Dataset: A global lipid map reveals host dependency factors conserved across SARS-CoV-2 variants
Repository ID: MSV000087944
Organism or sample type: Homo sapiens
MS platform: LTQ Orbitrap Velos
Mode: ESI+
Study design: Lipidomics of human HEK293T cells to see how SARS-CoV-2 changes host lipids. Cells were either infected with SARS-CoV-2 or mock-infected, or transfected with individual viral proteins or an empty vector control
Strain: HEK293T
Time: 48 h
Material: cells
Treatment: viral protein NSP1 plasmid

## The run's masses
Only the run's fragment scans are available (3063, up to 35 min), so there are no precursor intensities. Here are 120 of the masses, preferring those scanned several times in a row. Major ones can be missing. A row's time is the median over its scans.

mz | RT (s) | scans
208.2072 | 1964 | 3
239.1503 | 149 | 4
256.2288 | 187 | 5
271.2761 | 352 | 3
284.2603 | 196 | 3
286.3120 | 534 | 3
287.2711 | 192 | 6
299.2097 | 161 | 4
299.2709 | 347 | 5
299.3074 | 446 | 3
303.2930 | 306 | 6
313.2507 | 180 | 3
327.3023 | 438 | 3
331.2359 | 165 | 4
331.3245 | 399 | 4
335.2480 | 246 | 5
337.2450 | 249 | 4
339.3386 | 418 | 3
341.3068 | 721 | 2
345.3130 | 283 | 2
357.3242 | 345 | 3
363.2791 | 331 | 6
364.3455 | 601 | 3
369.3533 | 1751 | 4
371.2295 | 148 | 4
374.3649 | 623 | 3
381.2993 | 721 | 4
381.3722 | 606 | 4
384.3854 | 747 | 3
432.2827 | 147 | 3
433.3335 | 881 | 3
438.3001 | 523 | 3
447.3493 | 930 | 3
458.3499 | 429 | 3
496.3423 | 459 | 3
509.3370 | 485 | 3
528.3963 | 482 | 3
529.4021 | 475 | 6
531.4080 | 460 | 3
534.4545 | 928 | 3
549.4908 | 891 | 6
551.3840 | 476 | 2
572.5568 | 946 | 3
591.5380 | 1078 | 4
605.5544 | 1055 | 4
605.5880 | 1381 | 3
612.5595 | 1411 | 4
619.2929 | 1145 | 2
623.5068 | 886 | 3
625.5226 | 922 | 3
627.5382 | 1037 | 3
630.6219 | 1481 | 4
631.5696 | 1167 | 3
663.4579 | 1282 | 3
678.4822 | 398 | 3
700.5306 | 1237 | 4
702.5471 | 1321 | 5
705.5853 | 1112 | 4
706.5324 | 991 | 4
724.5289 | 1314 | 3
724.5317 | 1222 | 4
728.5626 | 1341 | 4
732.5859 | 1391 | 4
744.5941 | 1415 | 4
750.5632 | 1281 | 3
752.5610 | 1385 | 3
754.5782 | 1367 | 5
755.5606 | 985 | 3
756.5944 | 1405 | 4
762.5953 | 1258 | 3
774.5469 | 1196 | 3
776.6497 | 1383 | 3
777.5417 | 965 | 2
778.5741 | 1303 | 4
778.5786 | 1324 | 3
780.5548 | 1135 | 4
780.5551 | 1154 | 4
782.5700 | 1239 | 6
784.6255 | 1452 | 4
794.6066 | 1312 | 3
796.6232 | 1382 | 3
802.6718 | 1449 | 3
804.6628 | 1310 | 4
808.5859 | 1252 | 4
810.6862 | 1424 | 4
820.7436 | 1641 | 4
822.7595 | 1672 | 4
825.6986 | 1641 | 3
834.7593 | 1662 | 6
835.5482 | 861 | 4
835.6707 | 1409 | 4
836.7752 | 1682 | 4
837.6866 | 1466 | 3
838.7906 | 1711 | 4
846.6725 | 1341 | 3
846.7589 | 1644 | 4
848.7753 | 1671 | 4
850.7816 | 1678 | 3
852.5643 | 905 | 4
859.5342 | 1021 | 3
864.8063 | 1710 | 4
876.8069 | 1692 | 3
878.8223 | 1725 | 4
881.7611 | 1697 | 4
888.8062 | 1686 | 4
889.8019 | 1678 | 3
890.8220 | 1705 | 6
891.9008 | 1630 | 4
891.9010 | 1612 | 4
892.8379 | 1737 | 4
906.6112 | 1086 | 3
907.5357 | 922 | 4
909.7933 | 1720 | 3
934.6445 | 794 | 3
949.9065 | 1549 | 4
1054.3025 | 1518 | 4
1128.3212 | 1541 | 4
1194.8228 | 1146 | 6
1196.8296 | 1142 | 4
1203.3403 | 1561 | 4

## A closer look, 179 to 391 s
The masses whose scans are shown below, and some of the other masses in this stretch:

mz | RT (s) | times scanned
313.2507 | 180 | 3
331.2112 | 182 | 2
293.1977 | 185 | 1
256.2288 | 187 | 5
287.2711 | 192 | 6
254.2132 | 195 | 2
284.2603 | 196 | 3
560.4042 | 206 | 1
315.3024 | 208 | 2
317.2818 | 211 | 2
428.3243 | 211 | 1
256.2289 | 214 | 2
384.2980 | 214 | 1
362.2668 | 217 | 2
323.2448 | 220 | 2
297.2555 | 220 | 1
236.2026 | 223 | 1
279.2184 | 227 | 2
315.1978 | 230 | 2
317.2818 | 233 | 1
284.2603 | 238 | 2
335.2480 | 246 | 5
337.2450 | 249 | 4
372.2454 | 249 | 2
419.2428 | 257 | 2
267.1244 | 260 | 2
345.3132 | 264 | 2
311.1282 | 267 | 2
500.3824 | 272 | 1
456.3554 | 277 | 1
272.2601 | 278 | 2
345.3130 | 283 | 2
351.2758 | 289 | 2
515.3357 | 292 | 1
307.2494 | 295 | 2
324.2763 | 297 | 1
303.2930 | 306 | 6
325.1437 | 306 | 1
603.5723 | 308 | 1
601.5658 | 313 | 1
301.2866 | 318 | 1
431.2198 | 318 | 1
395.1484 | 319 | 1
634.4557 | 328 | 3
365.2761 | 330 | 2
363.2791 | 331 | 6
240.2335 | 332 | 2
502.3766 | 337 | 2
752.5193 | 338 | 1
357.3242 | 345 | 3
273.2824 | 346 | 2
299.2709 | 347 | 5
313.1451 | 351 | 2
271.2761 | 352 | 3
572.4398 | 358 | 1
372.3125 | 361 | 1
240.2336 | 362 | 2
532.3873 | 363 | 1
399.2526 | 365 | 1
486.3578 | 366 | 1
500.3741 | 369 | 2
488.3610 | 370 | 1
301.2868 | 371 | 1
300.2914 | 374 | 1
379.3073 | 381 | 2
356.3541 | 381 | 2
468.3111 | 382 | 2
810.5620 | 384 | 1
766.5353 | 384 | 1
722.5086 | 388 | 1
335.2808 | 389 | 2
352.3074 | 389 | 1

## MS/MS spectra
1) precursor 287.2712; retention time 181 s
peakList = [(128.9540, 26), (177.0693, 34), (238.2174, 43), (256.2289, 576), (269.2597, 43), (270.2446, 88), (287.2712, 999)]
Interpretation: C16H35N2O2+; most likely C16H34N2O2 as [M+H]+. No structure assigned.
Peak formulas, by exact mass:
- 238.2174 C15H28NO+
- 256.2289 C15H30NO2+
- 269.2597 C16H33N2O+
- 270.2446 C16H32NO2+
- 287.2712 precursor

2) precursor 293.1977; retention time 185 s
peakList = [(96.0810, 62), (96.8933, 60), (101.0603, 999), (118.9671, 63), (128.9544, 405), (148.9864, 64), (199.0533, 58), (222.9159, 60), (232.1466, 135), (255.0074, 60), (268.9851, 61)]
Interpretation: Best ion formula, uncertain: C14H29O6+.
Peak formulas, by exact mass:
- 101.0603 C5H9O2+

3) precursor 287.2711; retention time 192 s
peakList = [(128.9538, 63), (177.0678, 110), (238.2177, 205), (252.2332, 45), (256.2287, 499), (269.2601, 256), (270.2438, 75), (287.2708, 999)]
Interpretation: C16H35N2O2+; most likely C16H34N2O2 as [M+H]+. No structure assigned.
Peak formulas, by exact mass:
- 238.2177 C15H28NO+
- 252.2332 C16H30NO+
- 256.2287 C15H30NO2+
- 269.2601 C16H33N2O+
- 270.2438 C16H32NO2+
- 287.2708 precursor

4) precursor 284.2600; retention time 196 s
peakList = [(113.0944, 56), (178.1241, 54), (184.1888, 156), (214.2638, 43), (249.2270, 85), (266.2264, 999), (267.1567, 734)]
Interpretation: The ion is C17H34NO2+.

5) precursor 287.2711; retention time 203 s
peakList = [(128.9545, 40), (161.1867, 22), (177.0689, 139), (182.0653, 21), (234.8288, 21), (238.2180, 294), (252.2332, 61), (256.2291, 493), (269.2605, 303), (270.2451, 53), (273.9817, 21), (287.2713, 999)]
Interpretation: C16H35N2O2+; most likely C16H34N2O2 as [M+H]+. No structure assigned.
Peak formulas, by exact mass:
- 238.2180 C15H28NO+
- 252.2332 C16H30NO+
- 256.2291 C15H30NO2+
- 269.2605 C16H33N2O+
- 270.2451 C16H32NO2+
- 287.2713 precursor

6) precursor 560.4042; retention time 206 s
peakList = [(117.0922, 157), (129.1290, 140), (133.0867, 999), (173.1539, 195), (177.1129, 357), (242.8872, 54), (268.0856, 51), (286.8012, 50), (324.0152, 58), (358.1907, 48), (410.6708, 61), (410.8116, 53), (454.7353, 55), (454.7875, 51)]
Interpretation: Low-mass fragments fit 133.0867 C6H13O3+, 117.0922 C6H13O2+. Often a marker: 133.0867 (polyethylene glycol unit); isomers are possible.

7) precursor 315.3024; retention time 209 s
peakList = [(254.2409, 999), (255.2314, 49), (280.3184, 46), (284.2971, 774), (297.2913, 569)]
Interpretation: Best ion formula, uncertain: C18H39N2O2+.

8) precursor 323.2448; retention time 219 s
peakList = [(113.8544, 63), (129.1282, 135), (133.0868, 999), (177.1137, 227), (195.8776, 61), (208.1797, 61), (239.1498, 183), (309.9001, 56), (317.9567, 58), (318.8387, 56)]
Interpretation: C16H35O6+; most likely C16H34O6 as [M+H]+. No structure assigned.
Peak formulas, by exact mass:
- 129.1282 C8H17O+
- 133.0868 C6H13O3+
- 177.1137 C8H17O4+
- 239.1498 C10H23O6+

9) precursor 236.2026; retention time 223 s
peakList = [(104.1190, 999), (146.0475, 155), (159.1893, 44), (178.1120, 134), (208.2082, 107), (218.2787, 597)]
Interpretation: Precursor loses CO to 208.2082.

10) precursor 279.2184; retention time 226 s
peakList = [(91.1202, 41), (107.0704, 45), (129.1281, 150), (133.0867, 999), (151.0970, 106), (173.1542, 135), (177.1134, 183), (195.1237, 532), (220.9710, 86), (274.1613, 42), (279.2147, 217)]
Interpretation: C14H31O5+; most likely C14H30O5 as [M+H]+. No structure assigned.
Peak formulas, by exact mass:
- 107.0704 C4H11O3+
- 129.1281 C8H17O+
- 133.0867 C6H13O3+
- 151.0970 C6H15O4+
- 173.1542 C10H21O2+
- 177.1134 C8H17O4+
- 195.1237 C8H19O5+
Ranked candidates for C14H30O5 [M+H]+:
- 2-[2-[2-(2-hexoxyethoxy)ethoxy]ethoxy]ethanol, CCCCCCOCCOCCOCCOCCO (in silico): 13%
- 2-[2-[2-[2-(3-methylpentoxy)ethoxy]ethoxy]ethoxy]ethanol, CCC(C)CCOCCOCCOCCOCCO: 6%
- 2-[2-[2-[2-(4-methylpentoxy)ethoxy]ethoxy]ethoxy]ethanol, CC(C)CCCOCCOCCOCCOCCO: 3%
- other: 78%

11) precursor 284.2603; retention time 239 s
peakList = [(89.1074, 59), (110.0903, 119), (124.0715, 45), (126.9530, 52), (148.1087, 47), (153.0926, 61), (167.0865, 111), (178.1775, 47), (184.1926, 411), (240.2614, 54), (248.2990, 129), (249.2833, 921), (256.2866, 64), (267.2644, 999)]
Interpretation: Best ion formula, uncertain: C17H34NO2+. A better scan would help confirm this. Some main peaks are unassigned, so the spectrum may be mixed.

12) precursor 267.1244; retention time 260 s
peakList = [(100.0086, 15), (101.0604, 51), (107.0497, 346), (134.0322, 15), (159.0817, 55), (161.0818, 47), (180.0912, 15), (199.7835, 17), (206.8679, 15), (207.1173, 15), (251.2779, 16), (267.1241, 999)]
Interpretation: The ion is C14H19O5+.
Peak formulas, by exact mass:
- 101.0604 C5H9O2+
- 107.0497 C7H7O+
- 159.0817 C11H11O+
- 161.0818 C7H13O4+
- 267.1241 precursor

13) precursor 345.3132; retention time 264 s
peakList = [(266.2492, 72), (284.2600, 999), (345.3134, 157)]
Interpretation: Best ion formula, uncertain: C19H41N2O3+.
Peak formulas, by exact mass:
- 266.2492 C17H32NO+
- 284.2600 C17H34NO2+
- 345.3134 precursor
Ranked candidates for C19H40N2O3 [M+H]+:
- C[N+](C)([O-])CCCNC(=O)CCCCCCCCCCCCCO (in silico): 13%
- other: 87%

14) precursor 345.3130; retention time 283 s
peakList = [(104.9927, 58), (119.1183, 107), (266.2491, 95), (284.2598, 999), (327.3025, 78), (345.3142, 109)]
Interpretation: Best ion formula, uncertain: C19H41N2O3+.
Peak formulas, by exact mass:
- 119.1183 C5H15N2O+
- 266.2491 C17H32NO+
- 284.2598 C17H34NO2+
- 327.3025 C19H39N2O2+
- 345.3142 precursor
Ranked candidates for C19H40N2O3 [M+H]+:
- C[N+](C)([O-])CCCNC(=O)CCCCCCCCCCCCCO (in silico): 13%
- other: 87%

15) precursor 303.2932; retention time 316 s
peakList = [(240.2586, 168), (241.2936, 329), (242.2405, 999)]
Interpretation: Best ion formula, uncertain: C17H37N2O2+. What was isolated is the M+2 isotope of that ion.

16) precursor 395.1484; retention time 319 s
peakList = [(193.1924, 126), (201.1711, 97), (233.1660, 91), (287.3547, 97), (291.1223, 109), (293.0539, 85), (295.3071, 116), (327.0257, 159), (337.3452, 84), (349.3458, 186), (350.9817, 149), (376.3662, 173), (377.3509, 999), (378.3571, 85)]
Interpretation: Best ion formula, uncertain: C21H24NaO6+. This ion alone may not settle the call. Some main peaks are unassigned, so the spectrum may be mixed.

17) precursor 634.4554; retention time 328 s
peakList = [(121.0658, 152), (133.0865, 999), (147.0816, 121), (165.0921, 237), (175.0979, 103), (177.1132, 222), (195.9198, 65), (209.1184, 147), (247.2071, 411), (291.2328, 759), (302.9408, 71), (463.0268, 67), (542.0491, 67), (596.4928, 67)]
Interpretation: Nonoxynol-9, CCCCCCCCCc1ccc(OCCOCCOCCOCCOCCOCCOCCOCCOCCO)cc1 or a close isomer (C33H60O10, [M+NH4]+).
Peak formulas, by exact mass:
- 121.0658 C8H9O+
- 133.0865 C6H13O3+
- 147.0816 C10H11O+
- 165.0921 C10H13O2+
- 175.0979 C8H15O4+
- 177.1132 C8H17O4+
- 209.1184 C12H17O3+
- 247.2071 C17H27O+
- 291.2328 C19H31O2+
Ranked candidates for C33H60O10 [M+NH4]+:
- Nonoxynol-9, CCCCCCCCCc1ccc(OCCOCCOCCOCCOCCOCCOCCOCCOCCO)cc1: 37%
- CCC(C)CC(C)(CC)c1ccc(OCCOCCOCCOCCOCCOCCOCCOCCOCCO)cc1: 6%
- CCC(C)CCC(CC)c1ccc(OCCOCCOCCOCCOCCOCCOCCOCCOCCO)cc1: 5%
- CCCCCCC(C)(C)c1ccc(OCCOCCOCCOCCOCCOCCOCCOCCOCCO)cc1: 4%
- other: 48%

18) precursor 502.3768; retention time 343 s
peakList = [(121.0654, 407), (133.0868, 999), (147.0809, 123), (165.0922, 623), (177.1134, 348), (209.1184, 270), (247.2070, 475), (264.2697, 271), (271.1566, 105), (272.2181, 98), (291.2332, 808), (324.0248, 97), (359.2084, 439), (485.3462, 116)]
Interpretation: The ion is C27H52NO7+.
Peak formulas, by exact mass:
- 121.0654 C8H9O+
- 147.0809 C10H11O+
- 165.0922 C10H13O2+
- 209.1184 C12H17O3+
- 247.2070 C17H27O+
- 264.2697 C18H34N+
- 271.1566 C14H23O5+
- 359.2084 C18H31O7+

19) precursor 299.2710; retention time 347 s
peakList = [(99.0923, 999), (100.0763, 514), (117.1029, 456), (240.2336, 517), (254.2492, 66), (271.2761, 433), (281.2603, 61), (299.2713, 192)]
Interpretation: C17H35N2O2+; most likely C17H34N2O2 as [M+H]+. No structure assigned.
Peak formulas, by exact mass:
- 99.0923 C5H11N2+
- 100.0763 C5H10NO+
- 117.1029 C5H13N2O+
- 240.2336 C15H30NO+
- 254.2492 C16H32NO+
- 271.2761 C16H35N2O+
- 281.2603 C17H33N2O+
- 299.2713 precursor
Ranked candidates for C17H34N2O2 [M+H]+:
- CCCCCCCCCCCC(=O)NCCCN(C)C=O (in silico): 8%
- CCCCCCCCCCCC(=O)NCCCCNC=O (in silico): 3%
- other: 89%

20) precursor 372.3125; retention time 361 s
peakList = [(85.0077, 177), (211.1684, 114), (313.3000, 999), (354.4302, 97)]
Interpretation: The ion is C21H42NO4+.

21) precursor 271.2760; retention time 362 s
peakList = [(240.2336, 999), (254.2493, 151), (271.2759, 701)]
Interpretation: C16H35N2O+; most likely C16H34N2O as [M+H]+. No structure assigned.
Peak formulas, by exact mass:
- 240.2336 C15H30NO+
- 254.2493 C16H32NO+
- 271.2759 precursor
Ranked candidates for C16H34N2O [M+H]+:
- N-(3-aminopropyl)-N-methyldodecanamide, CCCCCCCCCCCC(=O)N(C)CCCN: 19%
- N-[3-(methylamino)propyl]dodecanamide, CCCCCCCCCCCC(=O)NCCCNC: 7%
- other: 74%

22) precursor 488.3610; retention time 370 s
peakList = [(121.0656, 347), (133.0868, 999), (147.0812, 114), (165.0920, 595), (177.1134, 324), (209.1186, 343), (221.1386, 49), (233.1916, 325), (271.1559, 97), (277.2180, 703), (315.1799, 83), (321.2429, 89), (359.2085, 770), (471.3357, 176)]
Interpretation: The ion is C26H50NO7+.
Peak formulas, by exact mass:
- 121.0656 C8H9O+
- 147.0812 C10H11O+
- 165.0920 C10H13O2+
- 209.1186 C12H17O3+
- 233.1916 C16H25O+
- 271.1559 C14H23O5+
- 359.2085 C18H31O7+
- 471.3357 C26H47O7+

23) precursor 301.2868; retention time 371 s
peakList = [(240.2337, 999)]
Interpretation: [M+H]+ of C17H36N2O2; a weak lead is lauramidopropyl dimethylamine oxide, CCCCCCCCCCCC(=O)NCCC[N+](C)(C)[O-] or something close to it.
Peak formulas, by exact mass:
- 240.2337 C15H30NO+

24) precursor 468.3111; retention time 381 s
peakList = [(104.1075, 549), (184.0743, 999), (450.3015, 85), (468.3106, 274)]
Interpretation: Level 3: LPC 14:0 | C22H46NO7P | [M+H]+.
Peak formulas, by exact mass:
- 104.1075 C5H14NO+
- 184.0743 C5H15NO4P+
- 450.3015 C22H45NO6P+
- 468.3106 precursor

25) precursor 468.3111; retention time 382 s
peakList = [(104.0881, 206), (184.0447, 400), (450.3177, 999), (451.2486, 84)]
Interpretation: Best ion formula, uncertain: C22H47NO7P+. A better scan would help confirm this. Some main peaks are unassigned, so the spectrum may be mixed.

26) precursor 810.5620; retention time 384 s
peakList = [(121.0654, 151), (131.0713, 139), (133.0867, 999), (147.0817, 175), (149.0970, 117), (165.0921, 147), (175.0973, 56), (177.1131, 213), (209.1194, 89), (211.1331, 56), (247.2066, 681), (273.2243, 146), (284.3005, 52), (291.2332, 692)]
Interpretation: [M+NH4]+ of C41H76O14; a weak lead is CCCCCCCCCc1ccc(OCCOCCOCCOCCOCCOCCOCCOCCOCCOCCOCCOCCOCCO)cc1 or something close to it. Likely class: Phenol ethers.
Peak formulas, by exact mass:
- 121.0654 C8H9O+
- 131.0713 C6H11O3+
- 133.0867 C6H13O3+
- 147.0817 C10H11O+
- 149.0970 C10H13O+
- 165.0921 C10H13O2+
- 175.0973 C8H15O4+
- 177.1131 C8H17O4+
- 209.1194 C12H17O3+
- 247.2066 C17H27O+
- 291.2332 C19H31O2+
Ranked candidates for C41H76O14 [M+NH4]+:
- CCCCCCCCCc1ccc(OCCOCCOCCOCCOCCOCCOCCOCCOCCOCCOCCOCCOCCO)cc1: 38%
- CCC(C)CCC(CC)c1ccc(OCCOCCOCCOCCOCCOCCOCCOCCOCCOCCOCCOCCOCCO)cc1: 6%
- CCCCCCC(C)(C)c1ccc(OCCOCCOCCOCCOCCOCCOCCOCCOCCOCCOCCOCCOCCO)cc1: 5%
- CCCCCC(C)(CC)c1ccc(OCCOCCOCCOCCOCCOCCOCCOCCOCCOCCOCCOCCOCCO)cc1: 4%
- other: 47%

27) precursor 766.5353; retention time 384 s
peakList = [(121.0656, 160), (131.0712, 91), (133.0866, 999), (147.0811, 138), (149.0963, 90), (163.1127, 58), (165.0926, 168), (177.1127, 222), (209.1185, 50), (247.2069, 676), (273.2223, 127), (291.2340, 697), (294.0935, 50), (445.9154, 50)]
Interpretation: [M+NH4]+ of C39H72O13; a weak lead is CCCCCCCCCc1ccc(OCCOCCOCCOCCOCCOCCOCCOCCOCCOCCOCCOCCO)cc1 or something close to it.
Peak formulas, by exact mass:
- 121.0656 C8H9O+
- 131.0712 C6H11O3+
- 133.0866 C6H13O3+
- 147.0811 C10H11O+
- 149.0963 C10H13O+
- 163.1127 C11H15O+
- 165.0926 C10H13O2+
- 177.1127 C8H17O4+
- 209.1185 C12H17O3+
- 247.2069 C17H27O+
- 273.2223 C19H29O+
- 291.2340 C19H31O2+
Ranked candidates for C39H72O13 [M+NH4]+:
- CCCCCCCCCc1ccc(OCCOCCOCCOCCOCCOCCOCCOCCOCCOCCOCCOCCO)cc1: 36%
- CCC(C)CCC(CC)c1ccc(OCCOCCOCCOCCOCCOCCOCCOCCOCCOCCOCCOCCO)cc1: 4%
- CCCCCCC(C)(C)c1ccc(OCCOCCOCCOCCOCCOCCOCCOCCOCCOCCOCCOCCO)cc1: 3%
- other: 57%

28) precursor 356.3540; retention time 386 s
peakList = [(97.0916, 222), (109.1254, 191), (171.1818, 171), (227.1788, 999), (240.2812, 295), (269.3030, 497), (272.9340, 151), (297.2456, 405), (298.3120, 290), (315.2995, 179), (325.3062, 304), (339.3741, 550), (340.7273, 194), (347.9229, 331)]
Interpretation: Best ion formula, uncertain: C22H46NO2+. Some main peaks are unassigned, so the spectrum may be mixed.

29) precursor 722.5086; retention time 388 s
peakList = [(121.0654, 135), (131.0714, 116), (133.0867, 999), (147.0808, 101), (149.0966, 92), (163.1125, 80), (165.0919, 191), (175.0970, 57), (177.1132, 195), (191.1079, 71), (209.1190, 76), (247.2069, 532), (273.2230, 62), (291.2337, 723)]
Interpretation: [M+NH4]+ of C37H68O12; a weak lead is CCCCCCCCCc1ccc(OCCOCCOCCOCCOCCOCCOCCOCCOCCOCCOCCO)cc1 or something close to it.
Peak formulas, by exact mass:
- 121.0654 C8H9O+
- 131.0714 C6H11O3+
- 133.0867 C6H13O3+
- 147.0808 C10H11O+
- 149.0966 C10H13O+
- 163.1125 C11H15O+
- 165.0919 C10H13O2+
- 175.0970 C8H15O4+
- 177.1132 C8H17O4+
- 191.1079 C12H15O2+
- 209.1190 C12H17O3+
- 247.2069 C17H27O+
- 273.2230 C19H29O+
- 291.2337 C19H31O2+
Ranked candidates for C37H68O12 [M+NH4]+:
- CCCCCCCCCc1ccc(OCCOCCOCCOCCOCCOCCOCCOCCOCCOCCOCCO)cc1: 39%
- CCCCCCC(C)(C)c1ccc(OCCOCCOCCOCCOCCOCCOCCOCCOCCOCCOCCO)cc1: 5%
- CCC(C)CCC(CC)c1ccc(OCCOCCOCCOCCOCCOCCOCCOCCOCCOCCOCCO)cc1: 5%
- CCCCCC(C)(CC)c1ccc(OCCOCCOCCOCCOCCOCCOCCOCCOCCOCCOCCO)cc1: 4%
- other: 47%

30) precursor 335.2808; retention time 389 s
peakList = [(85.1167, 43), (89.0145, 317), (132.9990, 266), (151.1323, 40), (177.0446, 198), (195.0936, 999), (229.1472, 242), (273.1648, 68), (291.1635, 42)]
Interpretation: The ion is C18H39O5+. A better scan would help confirm this. Some main peaks are unassigned, so the spectrum may be mixed.

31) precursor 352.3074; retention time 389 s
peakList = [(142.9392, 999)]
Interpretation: Best ion formula, uncertain: C18H42NO5+. This ion alone may not settle the call. Some main peaks are unassigned, so the spectrum may be mixed.

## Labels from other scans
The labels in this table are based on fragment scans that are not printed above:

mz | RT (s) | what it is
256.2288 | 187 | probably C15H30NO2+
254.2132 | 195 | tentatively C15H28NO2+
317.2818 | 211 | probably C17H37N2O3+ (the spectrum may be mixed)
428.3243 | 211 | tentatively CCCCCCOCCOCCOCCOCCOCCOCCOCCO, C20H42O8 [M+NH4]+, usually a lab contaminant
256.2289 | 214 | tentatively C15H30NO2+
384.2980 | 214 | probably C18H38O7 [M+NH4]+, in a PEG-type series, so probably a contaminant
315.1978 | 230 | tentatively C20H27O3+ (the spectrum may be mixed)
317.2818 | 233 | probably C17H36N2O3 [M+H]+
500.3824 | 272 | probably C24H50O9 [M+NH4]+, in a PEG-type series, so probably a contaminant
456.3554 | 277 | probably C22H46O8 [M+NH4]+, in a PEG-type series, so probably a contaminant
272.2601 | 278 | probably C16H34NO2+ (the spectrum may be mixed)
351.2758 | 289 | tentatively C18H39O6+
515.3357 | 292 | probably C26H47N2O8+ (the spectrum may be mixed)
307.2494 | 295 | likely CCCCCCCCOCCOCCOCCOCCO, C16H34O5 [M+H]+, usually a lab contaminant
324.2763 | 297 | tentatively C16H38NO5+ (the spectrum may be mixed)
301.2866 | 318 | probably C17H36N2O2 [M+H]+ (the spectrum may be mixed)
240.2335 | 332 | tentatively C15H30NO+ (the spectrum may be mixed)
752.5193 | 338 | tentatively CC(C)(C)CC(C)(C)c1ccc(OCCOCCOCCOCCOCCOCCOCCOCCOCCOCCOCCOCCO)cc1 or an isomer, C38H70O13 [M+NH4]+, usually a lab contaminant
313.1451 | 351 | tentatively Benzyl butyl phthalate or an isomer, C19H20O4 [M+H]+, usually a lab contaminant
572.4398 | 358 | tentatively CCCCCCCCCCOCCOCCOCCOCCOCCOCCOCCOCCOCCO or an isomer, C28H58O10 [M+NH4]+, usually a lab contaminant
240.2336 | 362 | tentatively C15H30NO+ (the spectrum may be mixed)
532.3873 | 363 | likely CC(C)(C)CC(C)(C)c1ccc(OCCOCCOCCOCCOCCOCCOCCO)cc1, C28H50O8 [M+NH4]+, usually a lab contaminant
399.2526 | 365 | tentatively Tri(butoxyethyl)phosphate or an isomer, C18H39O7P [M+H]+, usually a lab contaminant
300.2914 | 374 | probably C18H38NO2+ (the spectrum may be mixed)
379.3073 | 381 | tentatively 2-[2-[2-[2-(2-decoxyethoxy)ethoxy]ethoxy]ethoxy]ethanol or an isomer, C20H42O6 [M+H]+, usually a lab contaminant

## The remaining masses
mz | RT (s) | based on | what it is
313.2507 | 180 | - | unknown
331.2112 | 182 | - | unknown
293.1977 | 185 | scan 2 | tentatively C14H29O6+
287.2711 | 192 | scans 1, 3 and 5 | probably C16H34N2O2 [M+H]+
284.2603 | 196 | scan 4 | C17H34NO2+
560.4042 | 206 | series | likely a PEG-type polymer or detergent, one of a series 44.026 Da apart in neutral mass
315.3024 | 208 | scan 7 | tentatively C18H39N2O2+
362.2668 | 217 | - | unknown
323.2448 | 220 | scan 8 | probably C16H34O6 [M+H]+
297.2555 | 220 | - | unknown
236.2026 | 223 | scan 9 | unknown
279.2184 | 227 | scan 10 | probably C14H30O5 [M+H]+
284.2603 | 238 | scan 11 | tentatively C17H34NO2+ (the spectrum may be mixed)
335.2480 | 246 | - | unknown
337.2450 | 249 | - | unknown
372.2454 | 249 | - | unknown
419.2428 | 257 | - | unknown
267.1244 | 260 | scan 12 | C14H19O5+
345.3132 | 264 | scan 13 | tentatively C19H41N2O3+
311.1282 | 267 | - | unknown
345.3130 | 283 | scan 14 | tentatively C19H41N2O3+
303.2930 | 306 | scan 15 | perhaps an isotope peak of C17H37N2O2+
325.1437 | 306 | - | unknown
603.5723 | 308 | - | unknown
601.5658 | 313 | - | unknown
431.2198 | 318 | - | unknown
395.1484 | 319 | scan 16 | tentatively C21H24NaO6+ (the spectrum may be mixed)
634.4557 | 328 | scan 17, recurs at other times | Nonoxynol-9 or an isomer, C33H60O10 [M+NH4]+, usually a lab contaminant (perhaps background, or a peak's tail)
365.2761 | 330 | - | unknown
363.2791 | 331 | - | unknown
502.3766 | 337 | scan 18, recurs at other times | C27H52NO7+ (perhaps background, or a peak's tail)
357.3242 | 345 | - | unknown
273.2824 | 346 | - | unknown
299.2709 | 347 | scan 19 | probably C17H34N2O2 [M+H]+
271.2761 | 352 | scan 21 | probably C16H34N2O [M+H]+
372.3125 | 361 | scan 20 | C21H42NO4+
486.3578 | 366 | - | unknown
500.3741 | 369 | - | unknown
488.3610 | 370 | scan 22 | C26H50NO7+, in a PEG-type series, so probably a contaminant
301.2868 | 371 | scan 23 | tentatively lauramidopropyl dimethylamine oxide or an isomer, C17H36N2O2 [M+H]+, usually a lab contaminant
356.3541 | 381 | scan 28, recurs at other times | tentatively C22H46NO2+ (the spectrum may be mixed) (perhaps background, or a peak's tail)
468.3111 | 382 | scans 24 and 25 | LPC 14:0, C22H46NO7P [M+H]+
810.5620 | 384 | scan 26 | tentatively CCCCCCCCCc1ccc(OCCOCCOCCOCCOCCOCCOCCOCCOCCOCCOCCOCCOCCO)cc1 or an isomer, C41H76O14 [M+NH4]+, usually a lab contaminant
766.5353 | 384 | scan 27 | tentatively CCCCCCCCCc1ccc(OCCOCCOCCOCCOCCOCCOCCOCCOCCOCCOCCOCCO)cc1 or an isomer, C39H72O13 [M+NH4]+, usually a lab contaminant
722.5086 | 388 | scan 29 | tentatively CCCCCCCCCc1ccc(OCCOCCOCCOCCOCCOCCOCCOCCOCCOCCOCCO)cc1 or an isomer, C37H68O12 [M+NH4]+, usually a lab contaminant
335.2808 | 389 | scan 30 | probably C18H39O5+ (the spectrum may be mixed)
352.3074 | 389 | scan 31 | tentatively C18H42NO5+ (the spectrum may be mixed)